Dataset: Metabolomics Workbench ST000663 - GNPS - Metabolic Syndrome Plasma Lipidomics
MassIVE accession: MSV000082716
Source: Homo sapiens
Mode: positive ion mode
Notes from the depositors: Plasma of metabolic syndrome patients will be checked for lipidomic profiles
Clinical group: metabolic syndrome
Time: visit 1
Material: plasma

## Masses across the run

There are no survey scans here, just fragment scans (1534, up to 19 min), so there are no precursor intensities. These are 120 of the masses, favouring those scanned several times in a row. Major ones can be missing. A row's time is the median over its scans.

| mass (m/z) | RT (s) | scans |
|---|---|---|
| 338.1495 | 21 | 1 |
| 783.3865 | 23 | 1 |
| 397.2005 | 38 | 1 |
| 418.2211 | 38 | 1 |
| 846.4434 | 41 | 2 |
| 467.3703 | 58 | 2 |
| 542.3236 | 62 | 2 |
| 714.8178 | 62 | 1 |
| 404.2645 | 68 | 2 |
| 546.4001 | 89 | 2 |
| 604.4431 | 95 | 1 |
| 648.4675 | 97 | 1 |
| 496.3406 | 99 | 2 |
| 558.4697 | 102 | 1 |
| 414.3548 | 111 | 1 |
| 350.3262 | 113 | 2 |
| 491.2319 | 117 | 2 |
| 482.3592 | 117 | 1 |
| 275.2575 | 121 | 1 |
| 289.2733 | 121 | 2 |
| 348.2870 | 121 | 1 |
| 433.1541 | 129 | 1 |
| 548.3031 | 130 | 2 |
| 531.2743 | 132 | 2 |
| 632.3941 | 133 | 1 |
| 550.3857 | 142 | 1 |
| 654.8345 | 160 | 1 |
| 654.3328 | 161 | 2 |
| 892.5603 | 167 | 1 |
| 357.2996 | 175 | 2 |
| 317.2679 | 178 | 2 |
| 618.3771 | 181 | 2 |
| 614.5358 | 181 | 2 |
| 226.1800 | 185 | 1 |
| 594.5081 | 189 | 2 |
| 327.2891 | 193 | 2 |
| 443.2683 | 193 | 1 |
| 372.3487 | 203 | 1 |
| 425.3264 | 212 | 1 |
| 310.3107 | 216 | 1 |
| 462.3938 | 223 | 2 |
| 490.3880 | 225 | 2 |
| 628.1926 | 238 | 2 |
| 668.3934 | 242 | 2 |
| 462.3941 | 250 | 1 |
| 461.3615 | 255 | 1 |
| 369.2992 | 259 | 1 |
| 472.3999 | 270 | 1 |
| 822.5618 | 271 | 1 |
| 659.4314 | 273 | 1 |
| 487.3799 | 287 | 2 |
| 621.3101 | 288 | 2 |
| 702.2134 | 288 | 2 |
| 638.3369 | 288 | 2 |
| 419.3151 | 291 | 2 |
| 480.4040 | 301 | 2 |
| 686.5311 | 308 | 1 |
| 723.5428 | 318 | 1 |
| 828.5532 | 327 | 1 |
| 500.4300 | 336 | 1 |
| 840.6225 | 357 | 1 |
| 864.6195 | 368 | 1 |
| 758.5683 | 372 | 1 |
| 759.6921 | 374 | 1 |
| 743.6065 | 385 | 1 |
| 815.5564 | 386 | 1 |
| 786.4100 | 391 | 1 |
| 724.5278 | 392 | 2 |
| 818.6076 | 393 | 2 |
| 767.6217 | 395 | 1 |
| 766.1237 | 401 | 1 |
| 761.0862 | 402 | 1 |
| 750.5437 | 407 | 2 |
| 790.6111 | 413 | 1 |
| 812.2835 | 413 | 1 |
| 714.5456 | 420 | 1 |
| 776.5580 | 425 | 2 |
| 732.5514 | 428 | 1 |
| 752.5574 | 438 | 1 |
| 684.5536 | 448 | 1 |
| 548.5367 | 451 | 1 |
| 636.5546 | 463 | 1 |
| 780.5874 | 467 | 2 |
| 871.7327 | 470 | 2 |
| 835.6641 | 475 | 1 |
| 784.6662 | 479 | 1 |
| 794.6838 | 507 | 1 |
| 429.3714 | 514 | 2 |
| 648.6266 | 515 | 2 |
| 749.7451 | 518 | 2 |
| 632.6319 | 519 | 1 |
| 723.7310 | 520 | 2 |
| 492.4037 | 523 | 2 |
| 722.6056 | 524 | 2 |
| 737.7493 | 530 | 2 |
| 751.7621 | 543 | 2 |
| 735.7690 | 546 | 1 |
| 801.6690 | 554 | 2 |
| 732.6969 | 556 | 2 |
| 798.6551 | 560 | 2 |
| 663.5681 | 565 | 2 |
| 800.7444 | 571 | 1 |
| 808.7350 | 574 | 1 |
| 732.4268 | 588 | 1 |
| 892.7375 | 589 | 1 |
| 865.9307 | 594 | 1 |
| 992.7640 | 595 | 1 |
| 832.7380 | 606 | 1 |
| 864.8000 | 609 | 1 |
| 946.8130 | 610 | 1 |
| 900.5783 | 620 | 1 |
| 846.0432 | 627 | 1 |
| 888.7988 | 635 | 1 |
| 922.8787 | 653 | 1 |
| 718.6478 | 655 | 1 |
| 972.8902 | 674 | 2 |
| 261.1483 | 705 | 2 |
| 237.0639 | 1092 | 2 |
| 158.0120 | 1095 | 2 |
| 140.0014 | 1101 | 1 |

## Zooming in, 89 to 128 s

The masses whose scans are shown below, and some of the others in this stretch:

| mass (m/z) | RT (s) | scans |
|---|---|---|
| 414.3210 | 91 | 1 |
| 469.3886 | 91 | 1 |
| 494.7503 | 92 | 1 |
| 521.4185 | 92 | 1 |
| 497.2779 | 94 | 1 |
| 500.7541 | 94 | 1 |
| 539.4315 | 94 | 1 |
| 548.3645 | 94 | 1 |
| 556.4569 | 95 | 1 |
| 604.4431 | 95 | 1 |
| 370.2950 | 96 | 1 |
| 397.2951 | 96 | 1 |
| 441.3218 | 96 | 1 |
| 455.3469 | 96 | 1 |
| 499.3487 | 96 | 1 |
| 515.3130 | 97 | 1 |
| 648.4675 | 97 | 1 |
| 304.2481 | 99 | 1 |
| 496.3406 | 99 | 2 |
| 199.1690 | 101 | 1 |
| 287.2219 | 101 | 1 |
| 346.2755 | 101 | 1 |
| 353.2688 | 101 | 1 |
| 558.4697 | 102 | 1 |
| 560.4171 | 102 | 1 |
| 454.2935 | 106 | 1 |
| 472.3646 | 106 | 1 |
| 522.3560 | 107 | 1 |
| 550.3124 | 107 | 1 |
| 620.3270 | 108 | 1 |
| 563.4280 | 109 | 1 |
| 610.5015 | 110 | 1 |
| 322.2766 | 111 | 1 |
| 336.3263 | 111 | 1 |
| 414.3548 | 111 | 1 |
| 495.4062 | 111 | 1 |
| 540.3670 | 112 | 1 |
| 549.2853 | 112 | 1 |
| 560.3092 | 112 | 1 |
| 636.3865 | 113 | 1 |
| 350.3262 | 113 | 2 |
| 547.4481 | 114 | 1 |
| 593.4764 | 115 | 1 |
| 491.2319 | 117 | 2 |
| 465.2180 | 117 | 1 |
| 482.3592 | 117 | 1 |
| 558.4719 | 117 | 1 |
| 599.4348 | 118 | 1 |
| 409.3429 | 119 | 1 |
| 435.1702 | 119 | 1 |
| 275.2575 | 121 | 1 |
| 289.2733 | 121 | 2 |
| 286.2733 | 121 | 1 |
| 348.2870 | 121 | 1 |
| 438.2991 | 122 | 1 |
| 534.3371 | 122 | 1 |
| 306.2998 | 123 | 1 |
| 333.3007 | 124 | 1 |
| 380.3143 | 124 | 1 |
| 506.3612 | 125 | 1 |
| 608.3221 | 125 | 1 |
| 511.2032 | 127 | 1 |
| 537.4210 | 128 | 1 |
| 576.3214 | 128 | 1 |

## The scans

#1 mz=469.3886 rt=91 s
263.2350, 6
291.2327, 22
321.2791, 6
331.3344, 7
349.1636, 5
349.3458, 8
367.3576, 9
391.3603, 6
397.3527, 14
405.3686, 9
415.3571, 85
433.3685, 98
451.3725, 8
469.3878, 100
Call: C28H53O5+; most likely C28H52O5 as [M+H]+. No structure assigned. (p = 0.85).
Peak formulas, by exact mass: m/z 469.3878 precursor | m/z 433.3685 C28H49O3+ loss of 2 H2O | m/z 415.3571 C28H47O2+ loss of 3 H2O | m/z 391.3603 C26H47O2+ loss of C2H6O3 | m/z 367.3576 C24H47O2+ | m/z 349.3458 C24H45O+ | m/z 331.3344 C24H43+ | m/z 321.2791 C21H37O2+

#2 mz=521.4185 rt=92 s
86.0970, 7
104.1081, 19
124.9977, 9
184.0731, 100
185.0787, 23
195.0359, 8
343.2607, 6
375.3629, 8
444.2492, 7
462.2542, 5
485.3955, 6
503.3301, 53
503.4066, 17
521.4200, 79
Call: By mass alone: 104.1081 C5H14NO+, 86.0970 C5H12N+. Often a marker: 104.1081 (choline); isomers are possible.

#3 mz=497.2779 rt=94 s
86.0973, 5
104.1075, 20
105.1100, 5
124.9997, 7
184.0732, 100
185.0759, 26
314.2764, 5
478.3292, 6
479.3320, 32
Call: By mass alone: 104.1075 C5H14NO+, 86.0973 C5H12N+. Often a marker: 104.1075 (choline); isomers are possible.

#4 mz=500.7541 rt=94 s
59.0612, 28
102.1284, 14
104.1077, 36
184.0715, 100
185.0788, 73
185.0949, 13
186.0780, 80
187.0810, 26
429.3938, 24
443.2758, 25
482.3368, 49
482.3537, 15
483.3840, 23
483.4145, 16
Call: By mass alone: 104.1077 C5H14NO+, 102.1284 C6H16N+, 59.0612 C2H7N2+. Often a marker: 104.1077 (choline); isomers are possible.

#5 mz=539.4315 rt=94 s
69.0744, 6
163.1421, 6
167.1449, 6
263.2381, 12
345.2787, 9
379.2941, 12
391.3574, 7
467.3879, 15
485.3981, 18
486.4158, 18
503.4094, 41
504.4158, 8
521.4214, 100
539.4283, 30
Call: Ion formula probably C32H59O6+. (p = 0.77).
Chance of each structure for C32H58O6 [M+H]+: 13,20-dioxodotriacontanedioic acid, O=C(O)CCCCCCCCCCCC(=O)CCCCCCC(=O)CCCCCCCCCCCC(=O)O: 0.10 | other: 0.90
Peak formulas, by exact mass: m/z 539.4283 precursor | m/z 521.4214 C32H57O5+ loss of H2O | m/z 503.4094 C32H55O4+ loss of 2 H2O | m/z 485.3981 C32H53O3+ loss of 3 H2O | m/z 467.3879 C32H51O2+ | m/z 391.3574 C26H47O2+ | m/z 263.2381 C18H31O+

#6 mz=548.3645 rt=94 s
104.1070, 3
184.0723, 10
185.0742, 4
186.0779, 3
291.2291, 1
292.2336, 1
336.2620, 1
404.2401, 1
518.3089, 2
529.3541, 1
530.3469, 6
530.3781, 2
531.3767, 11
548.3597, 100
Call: By mass alone: 104.1070 C5H14NO+. Often a marker: 104.1070 (choline); isomers are possible.

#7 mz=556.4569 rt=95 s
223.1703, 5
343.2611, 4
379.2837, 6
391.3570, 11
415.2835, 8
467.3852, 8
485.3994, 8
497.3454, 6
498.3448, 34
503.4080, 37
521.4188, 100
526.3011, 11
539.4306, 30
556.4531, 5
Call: Ion formula probably C32H62NO6+. (p = 0.59).
Chance of each structure for C32H58O6 [M+NH4]+: 13,20-dioxodotriacontanedioic acid, O=C(O)CCCCCCCCCCCC(=O)CCCCCCC(=O)CCCCCCCCCCCC(=O)O: 0.34 | other: 0.66
Peak formulas, by exact mass: m/z 556.4531 precursor | m/z 539.4306 C32H59O6+ loss of NH3 | m/z 521.4188 C32H57O5+ loss of H2O + NH3 | m/z 503.4080 C32H55O4+ loss of 2 H2O + NH3 | m/z 485.3994 C32H53O3+ | m/z 467.3852 C32H51O2+ | m/z 391.3570 C26H47O2+ | m/z 223.1703 C14H23O2+

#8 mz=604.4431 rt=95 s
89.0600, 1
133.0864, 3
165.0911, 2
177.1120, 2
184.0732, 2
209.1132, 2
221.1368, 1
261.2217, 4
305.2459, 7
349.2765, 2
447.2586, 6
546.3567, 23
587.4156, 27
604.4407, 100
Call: Ion formula probably C32H62NO9+. (p = 0.59).
Chance of each structure for C32H58O9 [M+NH4]+: CCCCCCCCCCc1ccc(OCCOCCOCCOCCOCCOCCOCCOCCO)cc1 (in silico): 0.17 | other: 0.83
Peak formulas, by exact mass: m/z 604.4407 precursor | m/z 587.4156 C32H59O9+ loss of NH3 | m/z 447.2586 C22H39O9+ | m/z 305.2459 C20H33O2+ | m/z 261.2217 C18H29O+ | m/z 165.0911 C10H13O2+

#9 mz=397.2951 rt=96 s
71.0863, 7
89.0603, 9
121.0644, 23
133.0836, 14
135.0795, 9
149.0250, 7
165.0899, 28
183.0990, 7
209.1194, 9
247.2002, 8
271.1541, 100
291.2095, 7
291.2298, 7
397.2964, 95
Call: Ion formula probably C23H41O5+. Another ion of the same compound would help confirm this. (p = 0.86).
Peak formulas, by exact mass: m/z 397.2964 precursor | m/z 271.1541 C14H23O5+ | m/z 165.0899 C10H13O2+ | m/z 135.0795 C9H11O+ | m/z 121.0644 C8H9O+ | m/z 71.0863 C5H11+

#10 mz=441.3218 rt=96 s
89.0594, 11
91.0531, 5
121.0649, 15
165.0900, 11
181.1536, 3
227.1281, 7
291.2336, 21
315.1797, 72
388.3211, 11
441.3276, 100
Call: By mass alone: 89.0594 C4H9O2+. Formula candidates: C25H45O6+, score 0.44.

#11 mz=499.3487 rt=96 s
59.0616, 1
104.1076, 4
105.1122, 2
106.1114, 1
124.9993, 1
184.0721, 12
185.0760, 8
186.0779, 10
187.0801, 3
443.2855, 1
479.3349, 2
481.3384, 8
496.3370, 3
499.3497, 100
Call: Losses from the precursor: H2O to 481.3384. By mass alone: 104.1076 C5H14NO+, 59.0616 C2H7N2+. Often a marker: 104.1076 (choline); isomers are possible. Formula candidates: C23H52N2O7P+, score 0.35.

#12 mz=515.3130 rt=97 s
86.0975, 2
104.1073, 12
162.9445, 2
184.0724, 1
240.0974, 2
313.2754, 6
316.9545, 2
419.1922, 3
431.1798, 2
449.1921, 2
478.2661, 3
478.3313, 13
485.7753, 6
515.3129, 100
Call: By mass alone: 104.1073 C5H14NO+, 86.0975 C5H12N+. Often a marker: 104.1073 (choline); isomers are possible.

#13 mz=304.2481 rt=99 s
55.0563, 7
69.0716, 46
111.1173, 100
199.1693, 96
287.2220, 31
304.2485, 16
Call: Likely 2,2,4-Trimethyl-1,3-pentadienol diisobutyrate, CC(C)C(=O)OCC(C)(C)C(OC(=O)C(C)C)C(C)C (C16H30O4, [M+NH4]+). (p = 0.89).
Chance of each structure for C16H30O4 [M+NH4]+: 2,2,4-Trimethyl-1,3-pentadienol diisobutyrate, CC(C)C(=O)OCC(C)(C)C(OC(=O)C(C)C)C(C)C: 0.89 | other: 0.11
Peak formulas, by exact mass: m/z 304.2485 precursor | m/z 287.2220 C16H31O4+ loss of NH3 | m/z 199.1693 C12H23O2+ | m/z 111.1173 C8H15+

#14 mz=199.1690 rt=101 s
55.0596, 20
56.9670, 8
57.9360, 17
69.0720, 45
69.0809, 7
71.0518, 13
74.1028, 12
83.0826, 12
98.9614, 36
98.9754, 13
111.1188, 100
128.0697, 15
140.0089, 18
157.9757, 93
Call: Ion formula probably C12H23O2+. This spectrum alone may not be enough to confirm it. Some main peaks are unassigned, so the spectrum may be mixed.

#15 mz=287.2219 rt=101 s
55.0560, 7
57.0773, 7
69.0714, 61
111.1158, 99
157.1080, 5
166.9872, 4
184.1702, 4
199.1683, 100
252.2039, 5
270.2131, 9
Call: Appears at about the same time as scan 13, and together they fit one molecule, C16H30O4, as [M+NH4]+ there and [M+H]+ here. The ion is then C16H31O4+.
Peak formulas, by exact mass: m/z 199.1683 C12H23O2+ loss of C4H8O2 | m/z 111.1158 C8H15+

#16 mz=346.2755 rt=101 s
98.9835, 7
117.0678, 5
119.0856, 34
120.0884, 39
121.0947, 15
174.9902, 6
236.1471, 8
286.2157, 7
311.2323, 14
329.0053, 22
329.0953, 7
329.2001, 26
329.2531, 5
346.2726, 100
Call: Ion formula probably C22H36NO2+. A better scan would help confirm this.

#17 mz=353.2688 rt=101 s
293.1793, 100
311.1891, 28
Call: Ion formula probably C21H37O4+. Another ion of the same compound would help confirm this. Some main peaks are unassigned, so the spectrum may be mixed.

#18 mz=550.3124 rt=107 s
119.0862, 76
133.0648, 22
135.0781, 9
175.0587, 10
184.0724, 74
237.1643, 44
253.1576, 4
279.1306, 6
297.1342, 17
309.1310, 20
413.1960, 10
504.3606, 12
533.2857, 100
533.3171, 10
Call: Losses from the precursor: NH3 to 533.2857. By mass alone: 119.0862 C9H11+. Formula candidates: C28H44N3O8+, score 0.24; C31H45NNaO6+, score 0.09.

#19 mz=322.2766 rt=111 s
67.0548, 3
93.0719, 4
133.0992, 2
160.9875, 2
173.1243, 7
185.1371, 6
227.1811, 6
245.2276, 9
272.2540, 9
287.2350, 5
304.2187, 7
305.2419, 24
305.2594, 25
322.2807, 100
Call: By mass alone: 67.0548 C5H7+.

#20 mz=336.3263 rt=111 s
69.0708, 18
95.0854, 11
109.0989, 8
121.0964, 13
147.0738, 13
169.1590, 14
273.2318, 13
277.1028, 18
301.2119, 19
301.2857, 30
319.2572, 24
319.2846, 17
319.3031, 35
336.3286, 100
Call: Ion formula probably C22H42NO+.

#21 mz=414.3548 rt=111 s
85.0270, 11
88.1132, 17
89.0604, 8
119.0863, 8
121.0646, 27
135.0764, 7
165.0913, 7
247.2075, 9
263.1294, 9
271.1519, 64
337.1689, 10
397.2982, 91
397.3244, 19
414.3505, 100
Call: By mass alone: 119.0863 C9H11+, 89.0604 C4H9O2+, 88.1132 C5H14N+.

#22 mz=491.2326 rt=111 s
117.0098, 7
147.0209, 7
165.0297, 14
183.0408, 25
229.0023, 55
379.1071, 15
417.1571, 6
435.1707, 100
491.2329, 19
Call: Ion formula probably C23H41O7P2+. (p = 0.59).
Peak formulas, by exact mass: m/z 491.2329 precursor | m/z 435.1707 C19H33O7P2+ loss of C4H8 | m/z 417.1571 C19H31O6P2+ loss of C4H10O | m/z 379.1071 C15H25O7P2+ | m/z 229.0023 C5H11O6P2+ | m/z 147.0209 C5H8O3P+

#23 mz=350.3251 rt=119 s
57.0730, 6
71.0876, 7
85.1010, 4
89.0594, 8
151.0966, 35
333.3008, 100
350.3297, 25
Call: [M+NH4]+ of C19H40O4; a weak lead is 2-[2-(2-tridecoxyethoxy)ethoxy]ethanol, CCCCCCCCCCCCCOCCOCCOCCO or something close to it. (p = 0.51).
Chance of each structure for C19H40O4 [M+NH4]+: 2-[2-(2-tridecoxyethoxy)ethoxy]ethanol, CCCCCCCCCCCCCOCCOCCOCCO: 0.35 | 2-[2-[2-(11-methyldodecoxy)ethoxy]ethoxy]ethanol, CC(C)CCCCCCCCCCOCCOCCOCCO: 0.05 | other: 0.60
Peak formulas, by exact mass: m/z 350.3297 precursor | m/z 333.3008 C19H41O4+ loss of NH3 | m/z 151.0966 C6H15O4+ | m/z 85.1010 C6H13+

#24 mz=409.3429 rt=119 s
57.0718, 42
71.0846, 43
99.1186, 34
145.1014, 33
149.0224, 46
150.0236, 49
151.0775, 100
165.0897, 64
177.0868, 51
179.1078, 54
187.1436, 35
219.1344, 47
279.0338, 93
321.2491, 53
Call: By mass alone: 145.1014 C11H13+, 71.0846 C5H11+.

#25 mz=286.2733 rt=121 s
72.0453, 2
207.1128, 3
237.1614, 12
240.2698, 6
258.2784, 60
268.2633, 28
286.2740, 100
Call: C17H36NO2+; most likely C17H35NO2 as [M+H]+. No structure assigned. (p = 0.92).
Peak formulas, by exact mass: m/z 286.2740 precursor | m/z 268.2633 C17H34NO+ loss of H2O | m/z 258.2784 C16H36NO+ loss of CO | m/z 240.2698 C16H34N+ loss of CH2O2 | m/z 72.0453 C3H6NO+

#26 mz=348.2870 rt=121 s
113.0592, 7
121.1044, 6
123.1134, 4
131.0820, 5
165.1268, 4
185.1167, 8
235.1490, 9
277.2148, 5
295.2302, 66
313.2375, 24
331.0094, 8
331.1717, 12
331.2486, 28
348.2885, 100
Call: Ion formula probably C22H38NO2+. A better scan would help confirm this.

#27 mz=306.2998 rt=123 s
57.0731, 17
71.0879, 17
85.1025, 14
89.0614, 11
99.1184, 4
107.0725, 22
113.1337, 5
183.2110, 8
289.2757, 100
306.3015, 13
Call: C17H40NO3+; most likely C17H36O3 as [M+NH4]+. No structure assigned. (p = 0.91). Likely class: Organooxygen compounds.
Chance of each structure for C17H36O3 [M+NH4]+: 2-(2-tridecoxyethoxy)ethanol, CCCCCCCCCCCCCOCCOCCO: 0.44 | 2-[2-(11-methyldodecoxy)ethoxy]ethanol, CC(C)CCCCCCCCCCOCCOCCO: 0.03 | other: 0.53
Peak formulas, by exact mass: m/z 306.3015 precursor | m/z 289.2757 C17H37O3+ loss of NH3 | m/z 113.1337 C8H17+ | m/z 85.1025 C6H13+

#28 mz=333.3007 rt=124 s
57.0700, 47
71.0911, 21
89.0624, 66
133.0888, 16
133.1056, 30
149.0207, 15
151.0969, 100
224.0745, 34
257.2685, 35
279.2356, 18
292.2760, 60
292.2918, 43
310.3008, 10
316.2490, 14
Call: By mass alone: 57.0700 C4H9+.

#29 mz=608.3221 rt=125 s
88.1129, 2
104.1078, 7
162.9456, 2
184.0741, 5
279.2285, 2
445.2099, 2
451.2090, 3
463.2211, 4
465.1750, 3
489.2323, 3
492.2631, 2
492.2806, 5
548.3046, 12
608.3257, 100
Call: Losses from the precursor: C2H4O2 to 548.3046. By mass alone: 104.1078 C5H14NO+, 88.1129 C5H14N+. Often a marker: 104.1078 (choline); isomers are possible.

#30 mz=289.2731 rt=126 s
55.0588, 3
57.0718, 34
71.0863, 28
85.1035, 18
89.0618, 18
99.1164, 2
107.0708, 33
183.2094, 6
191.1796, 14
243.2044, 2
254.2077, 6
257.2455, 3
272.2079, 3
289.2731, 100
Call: Comes out with scan 27, and together they fit one molecule, C17H36O3, as [M+NH4]+ there and [M+H]+ here. So this ion is probably C17H37O3+.

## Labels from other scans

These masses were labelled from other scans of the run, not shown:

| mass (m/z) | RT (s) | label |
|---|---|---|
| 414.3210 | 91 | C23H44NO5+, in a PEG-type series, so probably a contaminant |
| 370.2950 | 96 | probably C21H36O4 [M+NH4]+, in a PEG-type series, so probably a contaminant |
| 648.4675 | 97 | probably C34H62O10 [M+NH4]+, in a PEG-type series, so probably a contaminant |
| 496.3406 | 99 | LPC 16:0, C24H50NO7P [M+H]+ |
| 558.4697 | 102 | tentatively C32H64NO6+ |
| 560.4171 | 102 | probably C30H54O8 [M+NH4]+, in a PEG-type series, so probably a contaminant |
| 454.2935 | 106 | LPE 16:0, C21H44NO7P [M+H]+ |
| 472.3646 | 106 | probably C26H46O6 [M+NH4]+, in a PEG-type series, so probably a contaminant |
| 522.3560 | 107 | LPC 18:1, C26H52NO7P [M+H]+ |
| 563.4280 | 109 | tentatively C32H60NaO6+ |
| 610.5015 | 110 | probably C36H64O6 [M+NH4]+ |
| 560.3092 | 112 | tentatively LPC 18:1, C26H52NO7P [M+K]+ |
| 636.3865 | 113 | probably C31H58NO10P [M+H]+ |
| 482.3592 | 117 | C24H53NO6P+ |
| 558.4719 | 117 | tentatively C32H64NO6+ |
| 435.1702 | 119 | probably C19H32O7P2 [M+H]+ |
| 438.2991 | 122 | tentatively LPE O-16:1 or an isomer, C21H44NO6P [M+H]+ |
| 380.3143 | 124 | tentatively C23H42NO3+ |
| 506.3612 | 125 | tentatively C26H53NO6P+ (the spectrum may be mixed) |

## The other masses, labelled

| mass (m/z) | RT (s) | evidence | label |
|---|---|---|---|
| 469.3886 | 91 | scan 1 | probably C28H52O5 [M+H]+ |
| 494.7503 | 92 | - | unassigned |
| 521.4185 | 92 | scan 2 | unassigned |
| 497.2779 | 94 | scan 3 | unassigned |
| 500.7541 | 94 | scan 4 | unassigned |
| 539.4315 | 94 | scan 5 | tentatively C32H59O6+ |
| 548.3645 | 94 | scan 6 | unassigned |
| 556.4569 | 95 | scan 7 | tentatively C32H62NO6+ |
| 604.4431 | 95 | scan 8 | tentatively C32H62NO9+, in a PEG-type series, so probably a contaminant |
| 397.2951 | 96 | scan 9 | tentatively C23H41O5+, in a PEG-type series, so probably a contaminant |
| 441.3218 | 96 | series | likely a PEG-type polymer or detergent, in a series with steps of C2H4O |
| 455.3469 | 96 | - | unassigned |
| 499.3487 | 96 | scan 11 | unassigned |
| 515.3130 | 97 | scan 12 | unassigned |
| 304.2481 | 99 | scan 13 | likely 2,2,4-Trimethyl-1,3-pentadienol diisobutyrate, C16H30O4 [M+NH4]+, usually a lab contaminant |
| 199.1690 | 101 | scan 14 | tentatively C12H23O2+ (the spectrum may be mixed) |
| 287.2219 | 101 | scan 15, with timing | probably [M+H]+ of the molecule that gives 304.2481 (C16H30O4), usually a lab contaminant |
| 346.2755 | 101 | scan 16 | tentatively C22H36NO2+ |
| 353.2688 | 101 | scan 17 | tentatively C21H37O4+ (the spectrum may be mixed), in a PEG-type series, so probably a contaminant |
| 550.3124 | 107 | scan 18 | unassigned |
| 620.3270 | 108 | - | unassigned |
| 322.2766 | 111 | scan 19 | unassigned |
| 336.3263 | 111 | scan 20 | tentatively C22H42NO+ |
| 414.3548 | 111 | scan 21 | unassigned |
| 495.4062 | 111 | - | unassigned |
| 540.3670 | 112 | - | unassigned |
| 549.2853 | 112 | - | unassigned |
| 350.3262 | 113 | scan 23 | tentatively 2-[2-(2-tridecoxyethoxy)ethoxy]ethanol or an isomer, C19H40O4 [M+NH4]+, usually a lab contaminant |
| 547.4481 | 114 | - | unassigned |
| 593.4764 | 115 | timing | probably [M+H]+ of the molecule that gives 610.5015 (C36H64O6) |
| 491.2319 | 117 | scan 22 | tentatively C23H41O7P2+ |
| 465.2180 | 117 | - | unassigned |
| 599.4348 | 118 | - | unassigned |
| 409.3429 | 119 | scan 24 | unassigned |
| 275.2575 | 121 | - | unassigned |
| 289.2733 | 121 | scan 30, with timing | probably [M+H]+ of the molecule that gives 306.2998 (C17H36O3) |
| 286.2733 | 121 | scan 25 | probably C17H35NO2 [M+H]+ |
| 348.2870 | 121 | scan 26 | tentatively C22H38NO2+ |
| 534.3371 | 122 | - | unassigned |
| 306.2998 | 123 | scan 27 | probably C17H36O3 [M+NH4]+ |
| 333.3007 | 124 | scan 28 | unassigned |
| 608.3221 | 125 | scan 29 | unassigned |
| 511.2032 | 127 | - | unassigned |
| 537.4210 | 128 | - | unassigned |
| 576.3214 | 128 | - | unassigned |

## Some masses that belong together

- At 99 s, 2 masses probably come from one molecule, likely 2,2,4-Trimethyl-1,3-pentadienol diisobutyrate (C16H30O4), usually a lab contaminant: 304.2481 [M+NH4]+ and 287.2219 [M+H]+.
- At 110 s, 2 masses probably come from one molecule, C36H64O6: 610.5015 [M+NH4]+ and 593.4764 [M+H]+.
- At 123 s, 2 masses probably come from one molecule, C17H36O3: 306.2998 [M+NH4]+ and 289.2733 [M+H]+.